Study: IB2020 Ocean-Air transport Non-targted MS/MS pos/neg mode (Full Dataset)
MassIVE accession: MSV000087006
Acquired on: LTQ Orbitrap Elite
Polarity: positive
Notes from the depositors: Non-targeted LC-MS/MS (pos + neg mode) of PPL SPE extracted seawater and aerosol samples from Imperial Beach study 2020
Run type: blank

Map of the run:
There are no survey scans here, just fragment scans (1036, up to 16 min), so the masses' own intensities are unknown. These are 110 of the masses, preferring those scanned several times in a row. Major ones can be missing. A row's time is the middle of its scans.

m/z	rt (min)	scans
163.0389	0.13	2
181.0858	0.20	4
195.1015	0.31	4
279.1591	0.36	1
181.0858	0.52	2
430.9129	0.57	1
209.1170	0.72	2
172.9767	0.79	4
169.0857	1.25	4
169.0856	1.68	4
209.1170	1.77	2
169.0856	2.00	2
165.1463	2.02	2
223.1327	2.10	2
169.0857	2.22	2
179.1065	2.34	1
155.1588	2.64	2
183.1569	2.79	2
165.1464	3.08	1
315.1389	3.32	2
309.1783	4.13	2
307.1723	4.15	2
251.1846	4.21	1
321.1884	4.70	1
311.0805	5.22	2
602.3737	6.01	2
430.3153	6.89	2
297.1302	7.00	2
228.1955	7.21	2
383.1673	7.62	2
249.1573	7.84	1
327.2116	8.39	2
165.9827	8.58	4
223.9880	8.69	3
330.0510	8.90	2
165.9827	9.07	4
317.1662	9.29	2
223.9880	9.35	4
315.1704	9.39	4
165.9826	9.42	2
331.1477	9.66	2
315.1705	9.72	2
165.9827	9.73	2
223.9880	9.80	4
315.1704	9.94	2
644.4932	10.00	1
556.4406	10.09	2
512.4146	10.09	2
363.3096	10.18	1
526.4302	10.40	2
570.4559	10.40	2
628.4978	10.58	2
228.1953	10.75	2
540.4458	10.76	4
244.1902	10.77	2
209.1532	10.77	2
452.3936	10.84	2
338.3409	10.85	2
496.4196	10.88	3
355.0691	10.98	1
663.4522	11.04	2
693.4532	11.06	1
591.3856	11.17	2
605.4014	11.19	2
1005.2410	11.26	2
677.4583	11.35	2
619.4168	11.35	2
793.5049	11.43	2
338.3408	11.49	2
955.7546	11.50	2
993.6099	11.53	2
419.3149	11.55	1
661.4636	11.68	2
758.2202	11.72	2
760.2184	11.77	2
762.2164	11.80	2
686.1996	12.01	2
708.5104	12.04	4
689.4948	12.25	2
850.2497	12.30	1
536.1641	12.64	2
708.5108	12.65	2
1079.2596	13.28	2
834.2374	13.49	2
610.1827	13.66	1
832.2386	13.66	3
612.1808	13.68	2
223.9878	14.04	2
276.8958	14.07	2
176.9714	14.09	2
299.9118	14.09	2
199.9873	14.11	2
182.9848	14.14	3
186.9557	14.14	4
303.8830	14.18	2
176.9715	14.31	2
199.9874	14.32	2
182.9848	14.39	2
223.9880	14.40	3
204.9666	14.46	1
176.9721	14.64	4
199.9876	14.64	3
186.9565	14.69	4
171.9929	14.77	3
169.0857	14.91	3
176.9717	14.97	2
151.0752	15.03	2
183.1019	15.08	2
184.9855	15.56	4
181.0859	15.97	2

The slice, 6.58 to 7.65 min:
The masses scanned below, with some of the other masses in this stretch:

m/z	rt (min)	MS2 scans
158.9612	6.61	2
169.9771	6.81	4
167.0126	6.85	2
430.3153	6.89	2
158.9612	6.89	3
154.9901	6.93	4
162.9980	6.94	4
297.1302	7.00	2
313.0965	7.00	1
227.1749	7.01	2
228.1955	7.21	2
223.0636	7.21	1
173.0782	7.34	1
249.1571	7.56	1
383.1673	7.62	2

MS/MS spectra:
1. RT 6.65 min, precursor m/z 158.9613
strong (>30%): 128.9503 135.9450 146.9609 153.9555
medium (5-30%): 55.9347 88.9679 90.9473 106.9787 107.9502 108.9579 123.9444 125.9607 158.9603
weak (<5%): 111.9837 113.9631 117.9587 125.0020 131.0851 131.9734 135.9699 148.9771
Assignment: Likely salt cluster ion. Confidence 0.80.

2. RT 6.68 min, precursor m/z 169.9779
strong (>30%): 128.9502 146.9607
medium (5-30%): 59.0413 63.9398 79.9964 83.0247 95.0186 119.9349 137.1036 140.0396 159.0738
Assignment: Likely inorganic or metal-containing ion. This scan alone may not settle the call. Confidence 0.74.

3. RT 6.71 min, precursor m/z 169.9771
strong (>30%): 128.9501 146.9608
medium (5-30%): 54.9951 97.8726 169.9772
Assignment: Likely inorganic or metal-containing ion. This scan alone may not settle the call. Confidence 0.78.

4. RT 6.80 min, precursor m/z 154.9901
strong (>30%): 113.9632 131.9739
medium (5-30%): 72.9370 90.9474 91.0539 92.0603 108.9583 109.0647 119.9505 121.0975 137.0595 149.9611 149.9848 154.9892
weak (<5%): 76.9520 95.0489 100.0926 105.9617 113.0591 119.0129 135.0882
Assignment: Likely inorganic or metal-containing ion. Confidence 0.80.

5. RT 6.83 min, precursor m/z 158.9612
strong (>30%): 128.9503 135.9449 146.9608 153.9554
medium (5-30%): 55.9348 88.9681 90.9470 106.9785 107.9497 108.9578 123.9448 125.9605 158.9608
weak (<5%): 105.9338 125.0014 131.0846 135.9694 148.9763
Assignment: Likely inorganic or metal-containing ion. Confidence 0.80.

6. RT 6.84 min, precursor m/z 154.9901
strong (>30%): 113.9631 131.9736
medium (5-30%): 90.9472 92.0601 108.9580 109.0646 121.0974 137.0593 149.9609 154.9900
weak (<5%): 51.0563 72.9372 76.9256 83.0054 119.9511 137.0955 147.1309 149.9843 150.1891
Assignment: Likely inorganic or metal-containing ion. Confidence 0.80.

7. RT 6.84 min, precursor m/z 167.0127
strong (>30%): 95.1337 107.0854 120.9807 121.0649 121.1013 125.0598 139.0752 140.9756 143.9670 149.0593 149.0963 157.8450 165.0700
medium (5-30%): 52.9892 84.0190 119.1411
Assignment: Likely inorganic or metal-containing ion. This scan alone may not settle the call. Confidence 0.71.

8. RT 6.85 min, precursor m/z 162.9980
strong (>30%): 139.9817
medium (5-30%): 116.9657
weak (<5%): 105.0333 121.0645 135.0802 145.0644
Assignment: Likely inorganic or metal-containing ion. Confidence 0.80.

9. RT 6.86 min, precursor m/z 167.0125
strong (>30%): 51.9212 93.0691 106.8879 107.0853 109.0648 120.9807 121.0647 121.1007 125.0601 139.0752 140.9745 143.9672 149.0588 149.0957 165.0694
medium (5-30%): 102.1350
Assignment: Likely inorganic or metal-containing ion. This scan alone may not settle the call. Confidence 0.72.

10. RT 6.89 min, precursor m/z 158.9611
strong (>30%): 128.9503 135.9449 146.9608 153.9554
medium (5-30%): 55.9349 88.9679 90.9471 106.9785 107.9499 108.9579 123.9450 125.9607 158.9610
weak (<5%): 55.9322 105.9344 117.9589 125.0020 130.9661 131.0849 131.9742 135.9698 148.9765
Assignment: Likely inorganic or metal-containing ion. Confidence 0.80.

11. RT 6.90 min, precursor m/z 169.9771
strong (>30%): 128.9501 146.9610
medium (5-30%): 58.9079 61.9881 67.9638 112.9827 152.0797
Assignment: Likely inorganic or metal-containing ion. This scan alone may not settle the call. Confidence 0.78.

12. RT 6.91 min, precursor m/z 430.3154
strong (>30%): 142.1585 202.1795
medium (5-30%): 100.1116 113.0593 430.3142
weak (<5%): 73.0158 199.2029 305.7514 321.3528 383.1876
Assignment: Ranked ion formulas (unconfirmed): C23H44NO6+, score 0.53. The first would be C23H43NO6 as [M+H]+. Under C23H44NO6+: peaks explained: 202.1795 C11H24NO2+, 142.1585 C9H20N+, 113.0593 C6H9O2+, 100.1116 C6H14N+.

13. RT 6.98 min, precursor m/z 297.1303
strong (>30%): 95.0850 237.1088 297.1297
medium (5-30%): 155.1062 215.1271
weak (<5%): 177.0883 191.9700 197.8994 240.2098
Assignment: Ion C13H22NaO6+, likely [M+Na]+ of C13H22O6; structure open. Confidence 1.00. Class: Carboxylic acids and derivatives.
Structure candidates for C13H22O6 [M+Na]+, most likely first:
4,7-diacetyloxyheptyl acetate, CC(=O)OCCCC(CCCOC(C)=O)OC(C)=O, p=0.04
2,2-bis(acetyloxymethyl)pentyl acetate, CCCC(COC(C)=O)(COC(C)=O)COC(C)=O, p=0.04
(3,5-diacetyloxy-2,4-dimethylpentyl) acetate, CC(=O)OCC(C)C(OC(C)=O)C(C)COC(C)=O, p=0.04
CCCCC(OC(C)=O)C(COC(C)=O)OC(C)=O (in silico), p=0.03
not listed, p=0.85
Assigned peaks:
95.0850 = C7H11+
155.1062 = C9H15O2+
177.0883 = C9H14NaO2+
215.1271 = C11H19O4+ loss of C2H3NaO2
237.1088 = C11H18NaO4+ loss of C2H4O2
297.1297 = precursor

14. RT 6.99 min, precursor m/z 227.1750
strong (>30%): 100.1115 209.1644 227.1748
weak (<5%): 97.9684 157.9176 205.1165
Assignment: [M+H]+ of C12H22N2O2; best candidate, uncertain: 1,8-diazacyclotetradecane-2,7-dione, O=C1CCCCC(=O)NCCCCCCN1. Confidence 0.64.
Structure candidates for C12H22N2O2 [M+H]+, most likely first:
1,8-diazacyclotetradecane-2,7-dione, O=C1CCCCC(=O)NCCCCCCN1, p=0.64
not listed, p=0.36
Assigned peaks:
100.1115 = C6H14N+
209.1644 = C12H21N2O+ loss of H2O
227.1748 = precursor

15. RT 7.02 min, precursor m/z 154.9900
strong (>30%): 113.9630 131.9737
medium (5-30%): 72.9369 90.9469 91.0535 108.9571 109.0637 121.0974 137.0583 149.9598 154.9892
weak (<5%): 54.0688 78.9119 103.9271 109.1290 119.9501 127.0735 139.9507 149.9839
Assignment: Likely inorganic or metal-containing ion. Confidence 0.80.

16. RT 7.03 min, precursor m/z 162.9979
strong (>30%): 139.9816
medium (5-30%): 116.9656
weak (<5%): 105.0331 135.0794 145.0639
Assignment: Likely inorganic or metal-containing ion. Confidence 0.80.

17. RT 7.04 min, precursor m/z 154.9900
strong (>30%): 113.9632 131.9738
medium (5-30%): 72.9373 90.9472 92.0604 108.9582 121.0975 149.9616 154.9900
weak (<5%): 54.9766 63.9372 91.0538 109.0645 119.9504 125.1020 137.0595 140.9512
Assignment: Likely inorganic or metal-containing ion. Confidence 0.80.

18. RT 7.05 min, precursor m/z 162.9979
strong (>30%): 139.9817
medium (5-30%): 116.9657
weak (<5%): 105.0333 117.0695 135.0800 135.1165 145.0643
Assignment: Likely inorganic or metal-containing ion. Confidence 0.80.

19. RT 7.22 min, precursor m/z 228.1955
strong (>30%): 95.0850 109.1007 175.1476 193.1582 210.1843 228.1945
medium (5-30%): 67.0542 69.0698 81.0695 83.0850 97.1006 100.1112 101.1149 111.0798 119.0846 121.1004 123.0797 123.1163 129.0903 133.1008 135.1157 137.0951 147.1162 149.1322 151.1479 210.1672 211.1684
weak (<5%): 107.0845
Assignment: Composition C13H26NO2+; not identified further. Confidence 1.00. Class: Fatty Acyls.
Assigned peaks:
67.0542 = C5H7+
69.0698 = C5H9+
81.0695 = C6H9+
83.0850 = C6H11+
95.0850 = C7H11+
97.1006 = C7H13+
100.1112 = C6H14N+
107.0845 = C8H11+
109.1007 = C8H13+
111.0798 = C7H11O+
119.0846 = C9H11+
121.1004 = C9H13+
123.0797 = C8H11O+
123.1163 = C9H15+
129.0903 = C7H13O2+ loss of C6H13N
133.1008 = C10H13+
135.1157 = C10H15+
147.1162 = C11H15+
149.1322 = C11H17+
151.1479 = C11H19+ loss of C2H7NO2
175.1476 = C13H19+ loss of 2 H2O + NH3
193.1582 = C13H21O+ loss of H2O + NH3
210.1843 = C13H24NO+ loss of H2O
211.1684 = C13H23O2+ loss of NH3
228.1945 = precursor

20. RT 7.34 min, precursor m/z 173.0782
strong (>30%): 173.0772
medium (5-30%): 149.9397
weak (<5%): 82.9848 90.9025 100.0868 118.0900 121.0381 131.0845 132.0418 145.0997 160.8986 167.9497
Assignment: Ion formula probably C6H14NaO4+.

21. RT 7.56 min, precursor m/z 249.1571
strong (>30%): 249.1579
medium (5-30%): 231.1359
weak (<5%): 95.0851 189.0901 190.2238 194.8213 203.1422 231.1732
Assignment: Composition C12H22N2NaO2+; not identified further. This ion alone may not settle the call.

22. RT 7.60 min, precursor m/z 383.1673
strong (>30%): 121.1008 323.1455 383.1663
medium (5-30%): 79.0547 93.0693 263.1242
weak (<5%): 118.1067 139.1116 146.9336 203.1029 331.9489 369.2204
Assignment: Ion C17H28NaO8+, likely [M+Na]+ of C17H28O8; structure open. Confidence 0.99. Class: Carboxylic acids and derivatives.
Structure candidates for C17H28O8 [M+Na]+, most likely first:
[5-acetyloxy-3,3-bis(2-acetyloxyethyl)pentyl] acetate, CC(=O)OCCC(CCOC(C)=O)(CCOC(C)=O)CCOC(C)=O, p=0.24
4,6,8-triacetyloxynonan-2-yl acetate, CC(=O)OC(C)CC(CC(CC(C)OC(C)=O)OC(C)=O)OC(C)=O, p=0.17
[(2R,3R,4R,5S)-3,4,5-triacetyloxynonan-2-yl] acetate, CCCCC(OC(C)=O)C(OC(C)=O)C(OC(C)=O)C(C)OC(C)=O, p=0.06
[(2S,3S,4R)-2,3,4-triacetyloxynonyl] acetate, CCCCCC(OC(C)=O)C(OC(C)=O)C(COC(C)=O)OC(C)=O, p=0.04
not listed, p=0.49
Assigned peaks:
79.0547 = C6H7+
93.0693 = C7H9+
121.1008 = C9H13+
263.1242 = C13H20NaO4+
323.1455 = C15H24NaO6+ loss of C2H4O2
383.1663 = precursor

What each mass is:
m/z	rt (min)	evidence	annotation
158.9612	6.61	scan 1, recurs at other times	probably a salt cluster ion (perhaps background, or a peak's tail)
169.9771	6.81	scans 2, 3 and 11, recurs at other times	probably an inorganic or metal-containing ion (perhaps background, or a peak's tail)
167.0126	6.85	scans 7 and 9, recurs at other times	probably an inorganic or metal-containing ion (perhaps background, or a peak's tail)
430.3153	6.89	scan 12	unassigned
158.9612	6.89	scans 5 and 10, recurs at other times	probably an inorganic or metal-containing ion (perhaps background, or a peak's tail)
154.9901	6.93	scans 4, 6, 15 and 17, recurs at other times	probably an inorganic or metal-containing ion (perhaps background, or a peak's tail)
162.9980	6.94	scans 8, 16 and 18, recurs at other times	probably an inorganic or metal-containing ion (perhaps background, or a peak's tail)
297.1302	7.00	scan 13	probably C13H22O6 [M+Na]+
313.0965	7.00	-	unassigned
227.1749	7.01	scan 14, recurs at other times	tentatively 1,8-diazacyclotetradecane-2,7-dione, C12H22N2O2 [M+H]+, usually a lab contaminant (perhaps background, or a peak's tail)
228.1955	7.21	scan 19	C13H26NO2+
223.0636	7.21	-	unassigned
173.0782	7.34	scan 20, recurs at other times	tentatively C6H14NaO4+ (perhaps background, or a peak's tail)
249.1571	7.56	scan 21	probably C12H22N2NaO2+
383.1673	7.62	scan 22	probably C17H28O8 [M+Na]+